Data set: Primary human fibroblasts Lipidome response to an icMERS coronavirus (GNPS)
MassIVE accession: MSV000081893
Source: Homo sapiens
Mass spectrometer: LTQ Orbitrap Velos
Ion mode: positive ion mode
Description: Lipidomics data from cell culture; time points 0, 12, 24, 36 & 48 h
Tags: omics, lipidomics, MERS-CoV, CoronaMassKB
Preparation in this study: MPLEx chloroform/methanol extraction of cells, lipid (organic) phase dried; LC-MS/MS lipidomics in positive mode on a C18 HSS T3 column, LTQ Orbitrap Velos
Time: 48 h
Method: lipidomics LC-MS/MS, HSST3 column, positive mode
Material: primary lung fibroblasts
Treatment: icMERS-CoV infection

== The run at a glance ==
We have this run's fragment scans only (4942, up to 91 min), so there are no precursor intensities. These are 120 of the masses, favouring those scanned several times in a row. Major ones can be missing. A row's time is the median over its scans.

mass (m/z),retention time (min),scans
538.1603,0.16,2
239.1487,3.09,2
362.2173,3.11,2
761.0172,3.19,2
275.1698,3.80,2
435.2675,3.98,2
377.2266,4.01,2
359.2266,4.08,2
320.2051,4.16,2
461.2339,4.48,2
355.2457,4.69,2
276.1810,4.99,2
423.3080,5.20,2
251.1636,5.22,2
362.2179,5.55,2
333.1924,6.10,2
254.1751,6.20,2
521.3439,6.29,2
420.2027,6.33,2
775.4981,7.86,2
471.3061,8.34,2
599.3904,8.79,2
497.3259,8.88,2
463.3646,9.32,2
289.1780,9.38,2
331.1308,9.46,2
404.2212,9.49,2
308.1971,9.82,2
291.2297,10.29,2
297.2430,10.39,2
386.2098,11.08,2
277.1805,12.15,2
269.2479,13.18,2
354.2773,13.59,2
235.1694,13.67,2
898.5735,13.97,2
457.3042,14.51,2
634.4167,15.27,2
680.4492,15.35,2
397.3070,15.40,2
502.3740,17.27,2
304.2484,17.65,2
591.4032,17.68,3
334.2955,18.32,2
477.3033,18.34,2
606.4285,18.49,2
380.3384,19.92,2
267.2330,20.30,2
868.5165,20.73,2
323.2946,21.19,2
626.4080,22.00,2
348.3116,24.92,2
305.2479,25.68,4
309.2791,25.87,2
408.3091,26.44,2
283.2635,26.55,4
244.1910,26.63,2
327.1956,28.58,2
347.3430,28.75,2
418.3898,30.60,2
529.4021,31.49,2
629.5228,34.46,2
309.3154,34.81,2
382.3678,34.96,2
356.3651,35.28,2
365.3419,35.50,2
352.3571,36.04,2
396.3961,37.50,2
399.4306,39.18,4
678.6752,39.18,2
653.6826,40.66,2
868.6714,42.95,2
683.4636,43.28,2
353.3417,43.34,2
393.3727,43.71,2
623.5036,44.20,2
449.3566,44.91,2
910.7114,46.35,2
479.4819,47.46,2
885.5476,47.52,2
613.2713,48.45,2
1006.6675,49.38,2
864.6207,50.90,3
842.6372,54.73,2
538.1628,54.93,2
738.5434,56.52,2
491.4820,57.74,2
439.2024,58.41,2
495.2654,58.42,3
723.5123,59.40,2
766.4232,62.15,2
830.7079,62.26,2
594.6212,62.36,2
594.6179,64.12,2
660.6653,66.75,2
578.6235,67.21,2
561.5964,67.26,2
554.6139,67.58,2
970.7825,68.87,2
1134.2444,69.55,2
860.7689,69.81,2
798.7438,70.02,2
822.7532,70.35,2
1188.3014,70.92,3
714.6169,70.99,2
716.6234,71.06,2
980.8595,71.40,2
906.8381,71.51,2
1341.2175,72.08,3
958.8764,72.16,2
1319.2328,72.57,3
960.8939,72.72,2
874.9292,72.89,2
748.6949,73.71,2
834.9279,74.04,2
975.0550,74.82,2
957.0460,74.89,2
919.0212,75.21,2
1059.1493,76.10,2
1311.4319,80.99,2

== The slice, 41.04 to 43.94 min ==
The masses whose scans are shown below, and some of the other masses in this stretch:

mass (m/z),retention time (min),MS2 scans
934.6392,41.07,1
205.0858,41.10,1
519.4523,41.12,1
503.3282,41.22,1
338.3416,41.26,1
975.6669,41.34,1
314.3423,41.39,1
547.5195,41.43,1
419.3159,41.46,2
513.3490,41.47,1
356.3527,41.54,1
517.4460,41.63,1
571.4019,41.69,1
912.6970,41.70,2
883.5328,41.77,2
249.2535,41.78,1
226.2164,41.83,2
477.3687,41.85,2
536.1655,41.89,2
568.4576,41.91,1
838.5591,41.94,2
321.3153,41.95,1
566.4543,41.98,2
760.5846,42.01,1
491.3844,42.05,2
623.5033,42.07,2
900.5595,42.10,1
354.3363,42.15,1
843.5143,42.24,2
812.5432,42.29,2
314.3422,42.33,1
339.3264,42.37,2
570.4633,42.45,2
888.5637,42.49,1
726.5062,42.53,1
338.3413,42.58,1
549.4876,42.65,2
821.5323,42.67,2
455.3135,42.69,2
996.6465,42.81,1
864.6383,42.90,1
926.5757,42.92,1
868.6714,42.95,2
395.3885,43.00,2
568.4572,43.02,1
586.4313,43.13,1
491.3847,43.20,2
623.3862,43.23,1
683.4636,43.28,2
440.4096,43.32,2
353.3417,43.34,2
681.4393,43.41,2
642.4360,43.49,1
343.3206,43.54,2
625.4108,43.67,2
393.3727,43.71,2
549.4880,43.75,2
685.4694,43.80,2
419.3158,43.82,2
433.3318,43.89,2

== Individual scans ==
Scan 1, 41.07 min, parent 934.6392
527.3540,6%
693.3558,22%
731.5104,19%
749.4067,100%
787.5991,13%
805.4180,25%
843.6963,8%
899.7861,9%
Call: Best ion formula, uncertain: C56H88NO10+. This scan alone may not settle the call.

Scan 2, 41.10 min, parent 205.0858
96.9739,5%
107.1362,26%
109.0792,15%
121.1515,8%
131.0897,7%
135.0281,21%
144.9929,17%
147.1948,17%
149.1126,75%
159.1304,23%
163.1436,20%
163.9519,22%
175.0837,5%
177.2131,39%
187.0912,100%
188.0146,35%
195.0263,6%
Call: Ion formula C12H13O3+; adduct and structure open. This scan alone may not settle the call. Some main peaks are unassigned, so the spectrum may be mixed.

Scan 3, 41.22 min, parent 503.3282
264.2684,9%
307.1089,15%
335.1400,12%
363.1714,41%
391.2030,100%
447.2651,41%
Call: Tentatively bis(2,4-ditert-butylphenyl) ethyl phosphate, CCOP(=O)(Oc1ccc(C(C)(C)C)cc1C(C)(C)C)Oc1ccc(C(C)(C)C)cc1C(C)(C)C or a related isomer (C30H47O4P, [M+H]+). Confidence 0.51.
Chance of each structure for C30H47O4P [M+H]+:
- bis(2,4-ditert-butylphenyl) ethyl phosphate, CCOP(=O)(Oc1ccc(C(C)(C)C)cc1C(C)(C)C)Oc1ccc(C(C)(C)C)cc1C(C)(C)C: 47%
- something else: 53%
Annotated peaks:
- 447.2651 C26H40O4P+ (C4H8 lost)
- 391.2030 C22H32O4P+
- 363.1714 C20H28O4P+
- 335.1400 C18H24O4P+
- 307.1089 C16H20O4P+

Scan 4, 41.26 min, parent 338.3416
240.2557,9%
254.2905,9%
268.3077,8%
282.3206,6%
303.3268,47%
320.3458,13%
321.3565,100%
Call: Best ion formula, uncertain: C22H44NO+. This scan alone may not settle the call. Some main peaks are unassigned, so the spectrum may be mixed.

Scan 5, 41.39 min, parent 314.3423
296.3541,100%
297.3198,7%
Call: Best ion formula, uncertain: C20H44NO+.

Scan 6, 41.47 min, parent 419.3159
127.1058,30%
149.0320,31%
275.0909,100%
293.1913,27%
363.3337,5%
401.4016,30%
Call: Ion formula C26H43O4+; adduct and structure open. This scan alone may not settle the call. Some main peaks are unassigned, so the spectrum may be mixed.

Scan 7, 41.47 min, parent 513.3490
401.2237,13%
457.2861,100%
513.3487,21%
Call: Best ion formula, uncertain: C32H50O3P+. Confidence 0.72.
Chance of each structure for C32H49O3P [M+H]+:
- CC(C)COp1oc2c(C(C)(C)C)cc(C(C)(C)C)cc2c2cc(C(C)(C)C)cc(C(C)(C)C)c2o1: 12%
- CCCCOp1oc2c(C(C)(C)C)cc(C(C)(C)C)cc2c2cc(C(C)(C)C)cc(C(C)(C)C)c2o1 (in silico): 8%
- CC(C)COp1oc2c(CC(C)C)cc(CC(C)C)cc2c2cc(CC(C)C)cc(CC(C)C)c2o1: 4%
- something else: 76%
Annotated peaks:
- 513.3487 C32H50O3P+ precursor
- 457.2861 C28H42O3P+ (C4H8 lost)
- 401.2237 C24H34O3P+

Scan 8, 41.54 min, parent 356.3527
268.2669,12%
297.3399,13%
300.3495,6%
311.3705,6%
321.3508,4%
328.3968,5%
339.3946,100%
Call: Ion formula C22H46NO2+; adduct and structure open. Some main peaks are unassigned, so the spectrum may be mixed.

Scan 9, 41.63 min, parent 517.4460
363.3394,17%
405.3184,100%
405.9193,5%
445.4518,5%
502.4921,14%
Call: Ranked ion formulas (unconfirmed): C30H61O6+ 0.39.

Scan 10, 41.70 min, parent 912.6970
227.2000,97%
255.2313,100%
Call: Likely formula C48H94O14 ([M+NH4]+, ion C48H98NO14+). Confidence 0.88. Likely class: Glycerolipids.
Chance of each structure for C48H94O14 [M+NH4]+:
- CCCCCCCCCCCCCC(=O)OCCOCCOCCOCCOCCOCCOCCOCCOCCOCCOCCOC(=O)CCCCCCCCCCC (in silico): 23%
- something else: 77%
Annotated peaks:
- 255.2313 C16H31O2+
- 227.2000 C14H27O2+

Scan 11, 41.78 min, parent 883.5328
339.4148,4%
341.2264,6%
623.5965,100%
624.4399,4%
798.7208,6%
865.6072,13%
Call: Ion formula C47H80O13P+; adduct and structure open. This scan alone may not settle the call. Some main peaks are unassigned, so the spectrum may be mixed.

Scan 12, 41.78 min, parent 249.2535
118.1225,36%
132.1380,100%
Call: By mass alone: 132.1380 C7H18NO+, 118.1225 C6H16NO+.

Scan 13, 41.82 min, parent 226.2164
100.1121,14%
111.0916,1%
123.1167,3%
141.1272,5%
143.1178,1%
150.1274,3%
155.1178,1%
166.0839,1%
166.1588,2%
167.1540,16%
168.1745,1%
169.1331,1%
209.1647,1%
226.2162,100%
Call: Best ion formula, uncertain: C14H28NO+. The call may need more than this one scan. Confidence 0.80.
Annotated peaks:
- 226.2162 C14H28NO+ precursor
- 168.1745 C11H22N+ (C3H6O lost)
- 166.1588 C11H20N+ (C3H8O lost)
- 141.1272 C9H17O+ (C5H11N lost)
- 123.1167 C9H15+
- 100.1121 C6H14N+

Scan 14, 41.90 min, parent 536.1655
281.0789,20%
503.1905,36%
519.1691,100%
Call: Reads as siloxane background ion. This scan alone may not settle the call. Confidence 0.93.

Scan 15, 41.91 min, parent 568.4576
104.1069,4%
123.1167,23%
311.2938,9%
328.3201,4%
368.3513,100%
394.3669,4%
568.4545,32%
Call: Likely formula C33H61NO6 ([M+H]+, ion C33H62NO6+). Confidence 0.82.
Chance of each structure for C33H61NO6 [M+H]+:
- CCCCCCCCCCCCCCCCCC(=O)OCCN1C(C)(C)CC(OC(=O)CCC(=O)O)CC1(C)C (in silico): 21%
- something else: 79%
Annotated peaks:
- 568.4545 C33H62NO6+ precursor
- 394.3669 C25H48NO2+
- 368.3513 C23H46NO2+
- 328.3201 C20H42NO2+
- 311.2938 C20H39O2+
- 123.1167 C9H15+
- 104.1069 C5H14NO+

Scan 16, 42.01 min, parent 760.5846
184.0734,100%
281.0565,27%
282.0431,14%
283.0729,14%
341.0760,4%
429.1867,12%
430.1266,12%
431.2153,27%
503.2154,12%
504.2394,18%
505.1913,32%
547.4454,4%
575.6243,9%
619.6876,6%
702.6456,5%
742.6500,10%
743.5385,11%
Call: Fragments are those of a phosphatidylcholine. Mass fits PC 34:1, C42H82NO8P, as [M+H]+. Sum composition; the individual chains are not resolved.
Annotated peaks:
- 547.4454 C31H64O5P+
- 283.0729 C13H16O5P+
- 281.0565 C13H14O5P+
- 184.0734 C5H15NO4P+

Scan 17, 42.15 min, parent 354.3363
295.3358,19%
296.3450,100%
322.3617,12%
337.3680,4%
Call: Ion formula C22H44NO2+; adduct and structure open. Confidence 0.97.
Annotated peaks:
- 295.3358 C21H43+ (CHNO2 lost)

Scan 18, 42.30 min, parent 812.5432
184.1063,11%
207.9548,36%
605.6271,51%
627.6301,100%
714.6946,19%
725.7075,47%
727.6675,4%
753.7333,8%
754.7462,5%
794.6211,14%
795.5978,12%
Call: Best ion formula, uncertain: C44H79NO10P+. Some main peaks are unassigned, so the spectrum may be mixed.

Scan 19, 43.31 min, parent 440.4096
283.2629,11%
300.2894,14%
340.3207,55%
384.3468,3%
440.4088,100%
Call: Likely formula C27H53NO3 ([M+H]+, ion C27H54NO3+). Confidence 0.94.
Chance of each structure for C27H53NO3 [M+H]+:
- CCCCCCCCCCCCCCCC(=O)OCCN1C(C)(C)CC(O)CC1(C)C (in silico): 20%
- something else: 80%
Annotated peaks:
- 440.4088 C27H54NO3+ precursor
- 384.3468 C23H46NO3+ (C4H8 lost)
- 340.3207 C21H42NO2+
- 300.2894 C18H38NO2+
- 283.2629 C18H35O2+

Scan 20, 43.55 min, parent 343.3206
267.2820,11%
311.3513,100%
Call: Ion formula C21H43O3+; adduct and structure open. Some main peaks are unassigned, so the spectrum may be mixed.

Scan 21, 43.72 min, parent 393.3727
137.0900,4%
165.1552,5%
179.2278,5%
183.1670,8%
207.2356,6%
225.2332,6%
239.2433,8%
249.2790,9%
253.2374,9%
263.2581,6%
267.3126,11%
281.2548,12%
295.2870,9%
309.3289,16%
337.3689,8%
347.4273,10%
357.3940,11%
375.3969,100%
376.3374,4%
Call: Best ion formula, uncertain: C26H49O2+. This scan alone may not settle the call. Some main peaks are unassigned, so the spectrum may be mixed.

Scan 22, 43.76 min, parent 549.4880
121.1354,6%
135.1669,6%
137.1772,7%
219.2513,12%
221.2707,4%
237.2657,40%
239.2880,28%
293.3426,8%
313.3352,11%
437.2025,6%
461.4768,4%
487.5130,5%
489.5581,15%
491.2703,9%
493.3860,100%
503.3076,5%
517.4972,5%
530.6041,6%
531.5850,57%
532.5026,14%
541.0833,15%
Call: Ion formula C35H65O4+; adduct and structure open. This scan alone may not settle the call.

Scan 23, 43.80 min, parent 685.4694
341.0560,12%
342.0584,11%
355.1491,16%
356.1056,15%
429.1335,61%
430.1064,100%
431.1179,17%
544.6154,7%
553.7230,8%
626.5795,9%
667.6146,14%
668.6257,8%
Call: Reads as siloxane background ion. This scan alone may not settle the call. Confidence 0.93.

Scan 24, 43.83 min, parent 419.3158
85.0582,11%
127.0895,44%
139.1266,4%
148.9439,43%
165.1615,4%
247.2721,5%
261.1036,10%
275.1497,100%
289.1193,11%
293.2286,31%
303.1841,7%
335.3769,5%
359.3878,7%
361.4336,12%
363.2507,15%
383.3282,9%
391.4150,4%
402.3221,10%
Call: Ion formula C26H43O4+; adduct and structure open. This scan alone may not settle the call.

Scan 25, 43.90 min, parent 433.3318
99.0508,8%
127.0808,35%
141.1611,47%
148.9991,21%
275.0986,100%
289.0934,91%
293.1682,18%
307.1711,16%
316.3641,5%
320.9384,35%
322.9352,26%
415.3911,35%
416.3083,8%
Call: Best ion formula, uncertain: C27H45O4+. This scan alone may not settle the call. Some main peaks are unassigned, so the spectrum may be mixed.

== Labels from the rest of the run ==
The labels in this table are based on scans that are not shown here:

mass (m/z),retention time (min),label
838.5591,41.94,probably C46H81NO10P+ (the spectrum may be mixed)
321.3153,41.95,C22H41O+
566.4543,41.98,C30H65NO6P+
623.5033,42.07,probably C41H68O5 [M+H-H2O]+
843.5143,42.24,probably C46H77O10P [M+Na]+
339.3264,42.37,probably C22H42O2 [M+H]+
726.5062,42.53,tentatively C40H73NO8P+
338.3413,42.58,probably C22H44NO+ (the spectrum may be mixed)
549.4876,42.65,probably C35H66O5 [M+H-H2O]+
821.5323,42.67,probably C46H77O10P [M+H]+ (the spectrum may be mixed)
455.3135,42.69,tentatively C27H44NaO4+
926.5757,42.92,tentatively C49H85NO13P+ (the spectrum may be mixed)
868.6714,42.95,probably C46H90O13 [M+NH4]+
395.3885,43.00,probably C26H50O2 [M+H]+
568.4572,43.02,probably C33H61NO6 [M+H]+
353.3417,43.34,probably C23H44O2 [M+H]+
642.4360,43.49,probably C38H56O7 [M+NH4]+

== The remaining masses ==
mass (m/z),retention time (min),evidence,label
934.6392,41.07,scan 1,tentatively C56H88NO10+
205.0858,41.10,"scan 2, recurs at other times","probably C12H13O3+ (the spectrum may be mixed) (perhaps background, or a peak's tail)"
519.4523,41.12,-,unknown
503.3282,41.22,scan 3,"tentatively bis(2,4-ditert-butylphenyl) ethyl phosphate or an isomer, C30H47O4P [M+H]+, usually a lab contaminant"
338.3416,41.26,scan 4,tentatively C22H44NO+ (the spectrum may be mixed)
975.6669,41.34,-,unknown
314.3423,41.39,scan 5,tentatively C20H44NO+
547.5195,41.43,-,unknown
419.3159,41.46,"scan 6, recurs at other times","probably C26H43O4+ (the spectrum may be mixed) (perhaps background, or a peak's tail)"
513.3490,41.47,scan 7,tentatively C32H50O3P+
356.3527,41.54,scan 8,probably C22H46NO2+ (the spectrum may be mixed)
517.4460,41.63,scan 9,unknown
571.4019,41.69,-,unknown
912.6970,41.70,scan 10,probably C48H94O14 [M+NH4]+
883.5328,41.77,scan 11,probably C47H80O13P+ (the spectrum may be mixed)
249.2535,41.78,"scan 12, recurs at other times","unknown (perhaps background, or a peak's tail)"
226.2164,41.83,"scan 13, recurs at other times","tentatively C14H28NO+ (perhaps background, or a peak's tail)"
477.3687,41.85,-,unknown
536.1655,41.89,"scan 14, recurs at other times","probably a siloxane background ion (perhaps background, or a peak's tail)"
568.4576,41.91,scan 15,probably C33H61NO6 [M+H]+
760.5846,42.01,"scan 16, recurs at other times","PC 34:1, C42H82NO8P [M+H]+ (perhaps background, or a peak's tail)"
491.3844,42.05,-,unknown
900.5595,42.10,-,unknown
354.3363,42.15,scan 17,C22H44NO2+
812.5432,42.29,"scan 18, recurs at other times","tentatively C44H79NO10P+ (the spectrum may be mixed) (perhaps background, or a peak's tail)"
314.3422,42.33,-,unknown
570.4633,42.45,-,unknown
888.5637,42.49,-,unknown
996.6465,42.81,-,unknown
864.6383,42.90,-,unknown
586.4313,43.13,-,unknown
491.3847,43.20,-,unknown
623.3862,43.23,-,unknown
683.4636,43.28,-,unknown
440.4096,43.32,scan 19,probably C27H53NO3 [M+H]+
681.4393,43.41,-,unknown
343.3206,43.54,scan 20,probably C21H43O3+ (the spectrum may be mixed)
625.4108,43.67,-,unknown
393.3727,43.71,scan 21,tentatively C26H49O2+ (the spectrum may be mixed)
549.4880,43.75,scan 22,probably C35H65O4+
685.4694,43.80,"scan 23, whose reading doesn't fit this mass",unknown
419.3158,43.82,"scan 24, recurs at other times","probably C26H43O4+ (perhaps background, or a peak's tail)"
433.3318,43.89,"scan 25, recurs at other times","tentatively C27H45O4+ (the spectrum may be mixed) (perhaps background, or a peak's tail)"